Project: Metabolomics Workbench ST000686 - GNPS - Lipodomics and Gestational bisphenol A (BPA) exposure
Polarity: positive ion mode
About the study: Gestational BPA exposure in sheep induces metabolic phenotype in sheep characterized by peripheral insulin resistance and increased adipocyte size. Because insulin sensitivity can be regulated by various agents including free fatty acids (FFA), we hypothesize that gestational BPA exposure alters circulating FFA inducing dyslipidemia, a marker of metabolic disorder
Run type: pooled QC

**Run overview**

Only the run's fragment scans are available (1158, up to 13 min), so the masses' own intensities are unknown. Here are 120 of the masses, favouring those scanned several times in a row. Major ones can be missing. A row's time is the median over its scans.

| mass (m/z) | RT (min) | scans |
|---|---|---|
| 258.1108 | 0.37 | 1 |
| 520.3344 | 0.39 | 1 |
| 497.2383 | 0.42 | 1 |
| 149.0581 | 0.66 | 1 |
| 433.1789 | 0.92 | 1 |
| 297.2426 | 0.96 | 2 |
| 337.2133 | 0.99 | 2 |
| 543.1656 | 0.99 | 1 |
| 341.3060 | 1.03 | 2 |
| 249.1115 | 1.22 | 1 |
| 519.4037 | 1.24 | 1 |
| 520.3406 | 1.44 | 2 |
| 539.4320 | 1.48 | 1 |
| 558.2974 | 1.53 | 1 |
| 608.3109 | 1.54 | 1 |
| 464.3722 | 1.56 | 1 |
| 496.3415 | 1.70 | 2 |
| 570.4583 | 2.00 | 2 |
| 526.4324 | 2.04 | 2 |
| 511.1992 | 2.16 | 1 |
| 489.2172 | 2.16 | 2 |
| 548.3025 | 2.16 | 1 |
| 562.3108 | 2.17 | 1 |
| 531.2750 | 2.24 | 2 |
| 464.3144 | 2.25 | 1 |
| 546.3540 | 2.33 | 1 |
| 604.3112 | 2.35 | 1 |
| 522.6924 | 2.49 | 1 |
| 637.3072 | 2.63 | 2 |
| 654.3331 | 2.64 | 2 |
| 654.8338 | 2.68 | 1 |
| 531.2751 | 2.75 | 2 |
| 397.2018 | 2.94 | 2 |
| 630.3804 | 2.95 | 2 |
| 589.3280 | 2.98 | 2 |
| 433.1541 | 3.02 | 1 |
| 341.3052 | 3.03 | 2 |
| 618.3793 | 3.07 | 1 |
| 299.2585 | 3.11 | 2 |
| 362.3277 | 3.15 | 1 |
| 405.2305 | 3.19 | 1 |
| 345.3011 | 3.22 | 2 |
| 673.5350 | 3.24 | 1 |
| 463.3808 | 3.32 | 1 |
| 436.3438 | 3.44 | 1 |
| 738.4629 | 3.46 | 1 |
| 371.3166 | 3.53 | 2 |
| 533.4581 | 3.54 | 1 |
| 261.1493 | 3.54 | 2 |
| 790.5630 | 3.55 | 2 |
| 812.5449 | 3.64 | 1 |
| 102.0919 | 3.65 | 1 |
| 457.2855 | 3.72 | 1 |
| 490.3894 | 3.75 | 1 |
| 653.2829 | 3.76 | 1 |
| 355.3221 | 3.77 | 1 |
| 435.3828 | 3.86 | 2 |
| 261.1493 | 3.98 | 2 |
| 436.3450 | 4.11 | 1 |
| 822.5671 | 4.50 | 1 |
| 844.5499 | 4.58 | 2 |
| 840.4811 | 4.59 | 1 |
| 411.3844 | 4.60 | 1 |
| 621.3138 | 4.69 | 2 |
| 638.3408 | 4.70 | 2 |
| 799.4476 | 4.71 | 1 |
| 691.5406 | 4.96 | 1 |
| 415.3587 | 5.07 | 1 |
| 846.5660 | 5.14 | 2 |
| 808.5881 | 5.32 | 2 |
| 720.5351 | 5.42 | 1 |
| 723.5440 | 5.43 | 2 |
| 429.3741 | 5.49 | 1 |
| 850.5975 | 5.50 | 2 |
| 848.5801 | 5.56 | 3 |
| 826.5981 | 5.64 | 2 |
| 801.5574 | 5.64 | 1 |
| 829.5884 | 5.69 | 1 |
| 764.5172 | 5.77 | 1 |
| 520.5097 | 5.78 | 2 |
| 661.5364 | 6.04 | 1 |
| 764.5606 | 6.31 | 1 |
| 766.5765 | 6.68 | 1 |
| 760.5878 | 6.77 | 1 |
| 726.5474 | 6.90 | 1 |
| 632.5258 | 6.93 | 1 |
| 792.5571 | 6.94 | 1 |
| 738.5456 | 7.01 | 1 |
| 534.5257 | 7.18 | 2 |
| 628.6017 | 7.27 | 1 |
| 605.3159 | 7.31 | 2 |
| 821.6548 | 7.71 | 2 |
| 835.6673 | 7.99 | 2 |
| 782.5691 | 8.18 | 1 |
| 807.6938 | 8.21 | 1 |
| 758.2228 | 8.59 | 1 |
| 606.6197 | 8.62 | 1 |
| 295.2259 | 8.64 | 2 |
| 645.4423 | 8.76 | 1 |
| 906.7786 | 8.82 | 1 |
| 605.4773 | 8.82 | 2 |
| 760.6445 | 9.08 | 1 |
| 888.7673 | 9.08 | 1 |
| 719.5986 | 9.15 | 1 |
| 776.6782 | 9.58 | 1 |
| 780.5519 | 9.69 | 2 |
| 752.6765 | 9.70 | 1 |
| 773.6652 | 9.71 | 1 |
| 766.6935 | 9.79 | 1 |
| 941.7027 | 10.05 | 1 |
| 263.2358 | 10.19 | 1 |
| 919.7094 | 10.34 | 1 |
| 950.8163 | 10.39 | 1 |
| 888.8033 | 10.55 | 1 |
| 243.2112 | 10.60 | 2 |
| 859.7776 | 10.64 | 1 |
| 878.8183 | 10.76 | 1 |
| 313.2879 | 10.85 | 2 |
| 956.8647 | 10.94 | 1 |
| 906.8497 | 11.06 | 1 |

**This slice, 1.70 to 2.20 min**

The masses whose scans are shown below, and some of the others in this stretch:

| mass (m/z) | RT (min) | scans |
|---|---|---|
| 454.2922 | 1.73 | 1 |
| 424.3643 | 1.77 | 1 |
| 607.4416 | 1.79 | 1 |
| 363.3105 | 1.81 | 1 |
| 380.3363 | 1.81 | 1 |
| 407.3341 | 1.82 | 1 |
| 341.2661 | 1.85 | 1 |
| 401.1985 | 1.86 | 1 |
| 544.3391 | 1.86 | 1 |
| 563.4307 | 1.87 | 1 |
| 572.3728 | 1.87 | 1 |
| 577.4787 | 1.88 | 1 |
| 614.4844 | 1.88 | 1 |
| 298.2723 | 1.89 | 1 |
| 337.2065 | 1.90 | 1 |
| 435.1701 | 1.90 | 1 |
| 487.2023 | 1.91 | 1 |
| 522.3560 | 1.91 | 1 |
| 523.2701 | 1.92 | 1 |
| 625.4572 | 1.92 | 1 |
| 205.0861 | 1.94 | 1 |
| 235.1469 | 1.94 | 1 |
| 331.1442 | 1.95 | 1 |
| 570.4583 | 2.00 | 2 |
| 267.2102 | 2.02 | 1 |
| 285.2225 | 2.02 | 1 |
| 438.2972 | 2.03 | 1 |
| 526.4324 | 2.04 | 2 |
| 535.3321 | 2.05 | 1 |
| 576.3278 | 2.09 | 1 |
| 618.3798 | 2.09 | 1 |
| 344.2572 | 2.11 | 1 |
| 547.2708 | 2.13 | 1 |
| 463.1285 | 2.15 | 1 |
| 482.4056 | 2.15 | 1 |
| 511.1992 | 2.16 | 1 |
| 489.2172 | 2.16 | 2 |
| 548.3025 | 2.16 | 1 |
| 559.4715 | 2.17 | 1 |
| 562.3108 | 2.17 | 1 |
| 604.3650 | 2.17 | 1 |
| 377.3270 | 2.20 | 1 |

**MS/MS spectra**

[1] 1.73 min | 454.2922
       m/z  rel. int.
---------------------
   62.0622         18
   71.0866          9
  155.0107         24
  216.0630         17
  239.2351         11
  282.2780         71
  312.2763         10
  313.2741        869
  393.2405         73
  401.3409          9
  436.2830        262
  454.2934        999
Assigned product ions: 436.2830 C21H43NO6P+, 313.2741 C19H37O3+. [M+H]+ of LPE 16:0, C21H44NO7P (rule-based lipid annotation).

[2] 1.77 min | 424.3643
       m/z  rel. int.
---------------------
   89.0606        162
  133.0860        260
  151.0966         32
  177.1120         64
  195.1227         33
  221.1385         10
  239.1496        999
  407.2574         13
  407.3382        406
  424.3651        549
Assigned product ions: 407.3382 C22H47O6+, 239.1496 C10H23O6+. [M+NH4]+ of C22H46O6; probably Laureth-5, CCCCCCCCCCCCOCCOCCOCCOCCOCCO or a near isomer.

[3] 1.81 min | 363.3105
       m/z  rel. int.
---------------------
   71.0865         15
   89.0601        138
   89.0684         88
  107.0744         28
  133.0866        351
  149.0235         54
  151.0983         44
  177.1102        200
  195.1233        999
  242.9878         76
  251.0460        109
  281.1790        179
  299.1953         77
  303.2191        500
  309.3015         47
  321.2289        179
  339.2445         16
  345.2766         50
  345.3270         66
Tentatively 3,6,9,12-Tetraoxatetracosan-1-ol, CCCCCCCCCCCCOCCOCCOCCOCCO or a related isomer (C20H42O5, [M+H]+). A better scan would help confirm this.

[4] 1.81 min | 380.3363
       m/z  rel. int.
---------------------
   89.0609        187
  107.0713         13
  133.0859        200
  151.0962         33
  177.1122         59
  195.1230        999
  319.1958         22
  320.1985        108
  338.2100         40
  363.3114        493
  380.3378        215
Comes out with scan 3, and the two masses fit one molecule, C20H42O5, as [M+H]+ there and [M+NH4]+ here. Fragments: 363.3114 C20H43O5+, 195.1230 C8H19O5+. [M+NH4]+ of C20H42O5; probably 3,6,9,12-Tetraoxatetracosan-1-ol, CCCCCCCCCCCCOCCOCCOCCOCCO or a near isomer.

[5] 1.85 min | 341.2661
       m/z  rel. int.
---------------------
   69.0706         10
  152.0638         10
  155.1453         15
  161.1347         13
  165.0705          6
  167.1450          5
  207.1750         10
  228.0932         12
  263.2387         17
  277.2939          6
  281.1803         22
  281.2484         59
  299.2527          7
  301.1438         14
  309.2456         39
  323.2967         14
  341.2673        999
Composition C18H38NaO4+; not identified further. This ion alone may not settle the call.

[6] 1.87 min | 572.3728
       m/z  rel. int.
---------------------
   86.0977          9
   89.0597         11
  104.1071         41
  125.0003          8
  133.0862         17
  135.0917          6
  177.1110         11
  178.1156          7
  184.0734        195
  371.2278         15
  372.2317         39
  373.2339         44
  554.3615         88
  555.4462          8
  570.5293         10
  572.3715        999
Fragments: 554.3615 C30H53NO6P+, 184.0734 C5H15NO4P+. [M+H]+ of LPC 22:4, C30H54NO7P (rule-based lipid annotation).

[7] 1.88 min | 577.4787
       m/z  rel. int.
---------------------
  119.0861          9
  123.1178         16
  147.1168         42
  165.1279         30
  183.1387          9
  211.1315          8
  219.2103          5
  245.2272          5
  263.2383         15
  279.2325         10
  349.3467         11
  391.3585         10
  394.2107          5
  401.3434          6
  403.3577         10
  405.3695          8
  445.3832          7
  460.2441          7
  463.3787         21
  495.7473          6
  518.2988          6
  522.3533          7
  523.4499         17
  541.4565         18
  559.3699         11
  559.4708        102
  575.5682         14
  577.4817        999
Formula candidates: C31H65N2O7+, score 0.72; C34H66NaO5+, score 0.28. If right, neutral C31H64N2O7, [M+H]+. Under C31H65N2O7+: fragments: 559.4708 C31H63N2O6+, 165.1279 C11H17O+, 147.1168 C11H15+. Mass differences fit H2O to 559.4708, 2 H2O to 541.4565.

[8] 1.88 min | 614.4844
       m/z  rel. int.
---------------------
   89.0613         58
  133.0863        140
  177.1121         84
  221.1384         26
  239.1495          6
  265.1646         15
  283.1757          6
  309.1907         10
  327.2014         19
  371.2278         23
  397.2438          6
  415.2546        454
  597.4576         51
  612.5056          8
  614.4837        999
Assigned product ions: 597.4576 C31H65O10+, 415.2546 C18H39O10+, 177.1121 C8H17O4+, 133.0863 C6H13O3+. Likely formula C31H64O10 ([M+NH4]+, ion C31H68NO10+).
Structure candidates for C31H64O10 [M+NH4]+, most likely first:
  CCCCCCCCCCCCCOCCOCCOCCOCCOCCOCCOCCOCCOCCO 5%
  CCCCCCCC(CCCCC)OCCOCCOCCOCCOCCOCCOCCOCCOCCO 5%
  CCCCCCCCCCCC(C)OCCOCCOCCOCCOCCOCCOCCOCCOCCO (in silico) 3%
  something else 87%

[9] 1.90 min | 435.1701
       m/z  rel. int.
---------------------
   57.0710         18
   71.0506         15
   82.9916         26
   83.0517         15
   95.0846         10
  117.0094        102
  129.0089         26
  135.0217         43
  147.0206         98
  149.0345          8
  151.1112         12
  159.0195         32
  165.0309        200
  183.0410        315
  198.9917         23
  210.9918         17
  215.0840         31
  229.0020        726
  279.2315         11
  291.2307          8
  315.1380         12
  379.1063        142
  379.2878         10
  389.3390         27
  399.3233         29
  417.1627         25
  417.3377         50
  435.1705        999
Assigned product ions: 379.1063 C15H25O7P2+, 229.0020 C5H11O6P2+, 165.0309 C5H10O4P+, 147.0206 C5H8O3P+. Likely formula C19H32O7P2 ([M+H]+, ion C19H33O7P2+).
Structure candidates for C19H32O7P2 [M+H]+, most likely first:
  CC(C)(C)c1ccc(OP2OCC(CO)(COP(O)O)CO2)c(C(C)(C)C)c1 (in silico) 20%
  something else 80%

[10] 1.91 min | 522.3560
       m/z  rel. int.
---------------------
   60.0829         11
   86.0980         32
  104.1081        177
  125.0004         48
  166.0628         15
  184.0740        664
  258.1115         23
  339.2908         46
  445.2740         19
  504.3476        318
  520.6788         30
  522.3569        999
Assigned ions: 504.3476 C26H51NO6P+, 184.0740 C5H15NO4P+, 104.1081 C5H14NO+. Level 3: LPC 18:1 | C26H52NO7P | [M+H]+.

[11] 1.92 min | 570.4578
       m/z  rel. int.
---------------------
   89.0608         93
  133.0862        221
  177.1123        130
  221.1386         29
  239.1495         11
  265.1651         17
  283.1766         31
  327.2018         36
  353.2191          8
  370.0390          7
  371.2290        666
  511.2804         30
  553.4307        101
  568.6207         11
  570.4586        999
Assigned ions: 553.4307 C29H61O9+, 371.2290 C16H35O9+, 327.2018 C14H31O8+, 177.1123 C8H17O4+, 133.0862 C6H13O3+, 89.0608 C4H9O2+. Likely formula C29H60O9 ([M+NH4]+, ion C29H64NO9+). Likely class: Organooxygen compounds.
Structure candidates for C29H60O9 [M+NH4]+, most likely first:
  CCCCCCCCCCCC(C)OCCOCCOCCOCCOCCOCCOCCOCCO 23%
  CCCCCCCCCCCCCOCCOCCOCCOCCOCCOCCOCCOCCO 6%
  CCCCCCC(CCCCCC)OCCOCCOCCOCCOCCOCCOCCOCCO (in silico) 3%
  something else 68%

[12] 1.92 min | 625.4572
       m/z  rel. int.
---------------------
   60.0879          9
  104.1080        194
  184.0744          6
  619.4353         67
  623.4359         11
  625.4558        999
A weak lead: PC 23:0, C31H62NO8P, [M+NH4]+.

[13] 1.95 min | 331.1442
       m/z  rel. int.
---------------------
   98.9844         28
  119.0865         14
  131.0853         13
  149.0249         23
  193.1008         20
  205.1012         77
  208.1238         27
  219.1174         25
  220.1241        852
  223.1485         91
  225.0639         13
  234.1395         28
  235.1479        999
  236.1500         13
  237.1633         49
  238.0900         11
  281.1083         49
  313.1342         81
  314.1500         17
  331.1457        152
Formula candidates: C13H23N4O4S+, score 0.10.

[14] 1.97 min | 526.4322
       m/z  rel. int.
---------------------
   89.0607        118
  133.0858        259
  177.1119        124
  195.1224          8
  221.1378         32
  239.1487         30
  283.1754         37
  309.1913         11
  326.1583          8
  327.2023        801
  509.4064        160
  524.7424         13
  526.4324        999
Likely formula C27H56O8 ([M+NH4]+, ion C27H60NO8+).

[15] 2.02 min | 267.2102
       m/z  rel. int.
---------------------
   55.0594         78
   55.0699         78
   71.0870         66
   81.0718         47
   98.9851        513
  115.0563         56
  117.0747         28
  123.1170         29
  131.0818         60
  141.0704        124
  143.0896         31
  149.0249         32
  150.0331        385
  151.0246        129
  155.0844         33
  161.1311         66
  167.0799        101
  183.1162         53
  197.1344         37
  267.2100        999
Best ion formula, uncertain: C20H27+. This ion alone may not settle the call.

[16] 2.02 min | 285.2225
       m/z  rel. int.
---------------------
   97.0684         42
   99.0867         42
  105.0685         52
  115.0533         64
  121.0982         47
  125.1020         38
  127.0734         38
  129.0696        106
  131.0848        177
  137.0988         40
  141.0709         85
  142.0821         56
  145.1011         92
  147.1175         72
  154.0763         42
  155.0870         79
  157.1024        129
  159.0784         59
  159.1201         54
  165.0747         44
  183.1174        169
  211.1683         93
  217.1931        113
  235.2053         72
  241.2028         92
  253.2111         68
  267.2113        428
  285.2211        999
Peaks explained: 267.2113 C20H27+, 183.1174 C14H15+, 157.1024 C12H13+, 145.1011 C11H13+, 131.0848 C10H11+, 129.0696 C10H9+. Composition C20H29O+; not identified further.

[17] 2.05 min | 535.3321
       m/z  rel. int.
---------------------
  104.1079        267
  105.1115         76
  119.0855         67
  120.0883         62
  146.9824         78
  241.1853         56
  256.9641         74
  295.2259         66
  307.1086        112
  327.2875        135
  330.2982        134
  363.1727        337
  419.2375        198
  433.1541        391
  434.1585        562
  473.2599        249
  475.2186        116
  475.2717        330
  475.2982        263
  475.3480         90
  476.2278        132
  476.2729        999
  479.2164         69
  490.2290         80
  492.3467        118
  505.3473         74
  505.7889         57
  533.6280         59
Small ions: 119.0855 C9H11+, 104.1079 C5H14NO+. Possible markers: 104.1079 (choline).

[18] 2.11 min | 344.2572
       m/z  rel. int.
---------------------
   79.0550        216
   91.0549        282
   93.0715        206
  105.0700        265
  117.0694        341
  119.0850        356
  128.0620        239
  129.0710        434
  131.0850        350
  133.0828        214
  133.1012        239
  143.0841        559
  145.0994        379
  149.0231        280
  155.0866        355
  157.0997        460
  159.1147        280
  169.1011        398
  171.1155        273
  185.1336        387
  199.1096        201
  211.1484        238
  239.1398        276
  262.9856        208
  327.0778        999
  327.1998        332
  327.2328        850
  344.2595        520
Assigned ions: 327.2328 C22H31O2+, 185.1336 C14H17+, 169.1011 C13H13+, 155.0866 C12H11+, 129.0710 C10H9+, 119.0850 C9H11+. Composition C22H34NO2+; not identified further.

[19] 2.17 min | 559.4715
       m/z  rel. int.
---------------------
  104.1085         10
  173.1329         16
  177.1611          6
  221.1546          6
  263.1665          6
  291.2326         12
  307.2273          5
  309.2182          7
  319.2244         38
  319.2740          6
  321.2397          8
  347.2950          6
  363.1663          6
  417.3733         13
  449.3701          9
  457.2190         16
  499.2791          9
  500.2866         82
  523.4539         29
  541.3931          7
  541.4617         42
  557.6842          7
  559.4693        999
Mass differences fit H2O to 541.4617. Small ions: 173.1329 C13H17+.

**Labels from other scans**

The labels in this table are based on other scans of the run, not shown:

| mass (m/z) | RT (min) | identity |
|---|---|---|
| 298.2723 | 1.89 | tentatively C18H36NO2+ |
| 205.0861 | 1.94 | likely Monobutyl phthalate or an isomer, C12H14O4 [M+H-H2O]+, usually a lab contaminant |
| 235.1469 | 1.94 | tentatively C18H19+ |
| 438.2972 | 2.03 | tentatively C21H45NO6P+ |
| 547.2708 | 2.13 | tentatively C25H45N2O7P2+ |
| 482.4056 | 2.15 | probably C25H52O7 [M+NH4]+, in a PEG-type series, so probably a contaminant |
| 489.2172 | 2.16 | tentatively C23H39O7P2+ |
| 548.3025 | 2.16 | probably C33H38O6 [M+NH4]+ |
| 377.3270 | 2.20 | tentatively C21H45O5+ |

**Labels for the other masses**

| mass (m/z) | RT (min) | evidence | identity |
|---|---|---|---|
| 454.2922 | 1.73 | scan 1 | LPE 16:0, C21H44NO7P [M+H]+ |
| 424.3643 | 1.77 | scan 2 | likely Laureth-5 or an isomer, C22H46O6 [M+NH4]+, usually a lab contaminant |
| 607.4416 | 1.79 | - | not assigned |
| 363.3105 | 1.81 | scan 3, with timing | probably [M+H]+ of the molecule that gives 380.3363 (likely 3,6,9,12-Tetraoxatetracosan-1-ol or an isomer), usually a lab contaminant |
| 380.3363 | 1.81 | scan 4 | likely 3,6,9,12-Tetraoxatetracosan-1-ol or an isomer, C20H42O5 [M+NH4]+, usually a lab contaminant |
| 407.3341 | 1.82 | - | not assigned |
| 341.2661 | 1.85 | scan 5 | probably C18H38NaO4+ |
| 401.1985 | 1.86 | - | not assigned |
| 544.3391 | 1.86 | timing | probably [M+Na]+ of the molecule that gives 522.3560 (LPC 18:1) |
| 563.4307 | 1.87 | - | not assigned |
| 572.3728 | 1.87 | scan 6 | LPC 22:4, C30H54NO7P [M+H]+ |
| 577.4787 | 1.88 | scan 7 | not assigned |
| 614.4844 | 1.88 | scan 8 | probably C31H64O10 [M+NH4]+, in a PEG-type series, so probably a contaminant |
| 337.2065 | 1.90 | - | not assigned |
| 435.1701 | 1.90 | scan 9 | probably C19H32O7P2 [M+H]+ |
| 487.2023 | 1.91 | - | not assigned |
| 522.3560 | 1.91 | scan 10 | LPC 18:1, C26H52NO7P [M+H]+ |
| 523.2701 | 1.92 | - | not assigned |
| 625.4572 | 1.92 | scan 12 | tentatively PC 23:0, C31H62NO8P [M+NH4]+ |
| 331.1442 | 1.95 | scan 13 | not assigned |
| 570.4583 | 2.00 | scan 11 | probably C29H60O9 [M+NH4]+, in a PEG-type series, so probably a contaminant |
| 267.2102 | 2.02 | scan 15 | tentatively C20H27+ |
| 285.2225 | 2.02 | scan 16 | C20H29O+ |
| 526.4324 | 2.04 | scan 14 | probably C27H56O8 [M+NH4]+, in a PEG-type series, so probably a contaminant |
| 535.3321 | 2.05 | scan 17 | not assigned |
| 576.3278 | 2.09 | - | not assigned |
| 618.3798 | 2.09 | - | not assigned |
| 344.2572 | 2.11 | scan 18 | probably C22H34NO2+ |
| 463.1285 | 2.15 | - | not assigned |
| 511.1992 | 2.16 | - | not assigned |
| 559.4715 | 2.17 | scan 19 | not assigned |
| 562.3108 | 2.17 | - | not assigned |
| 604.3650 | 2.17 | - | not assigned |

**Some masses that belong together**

- At 1.81 min, 2 masses probably come from one molecule, likely 3,6,9,12-Tetraoxatetracosan-1-ol or an isomer (C20H42O5), usually a lab contaminant: 380.3363 [M+NH4]+ and 363.3105 [M+H]+.
- At 1.91 min, 2 masses probably come from one molecule, LPC 18:1 (C26H52NO7P): 522.3560 [M+H]+ and 544.3391 [M+Na]+.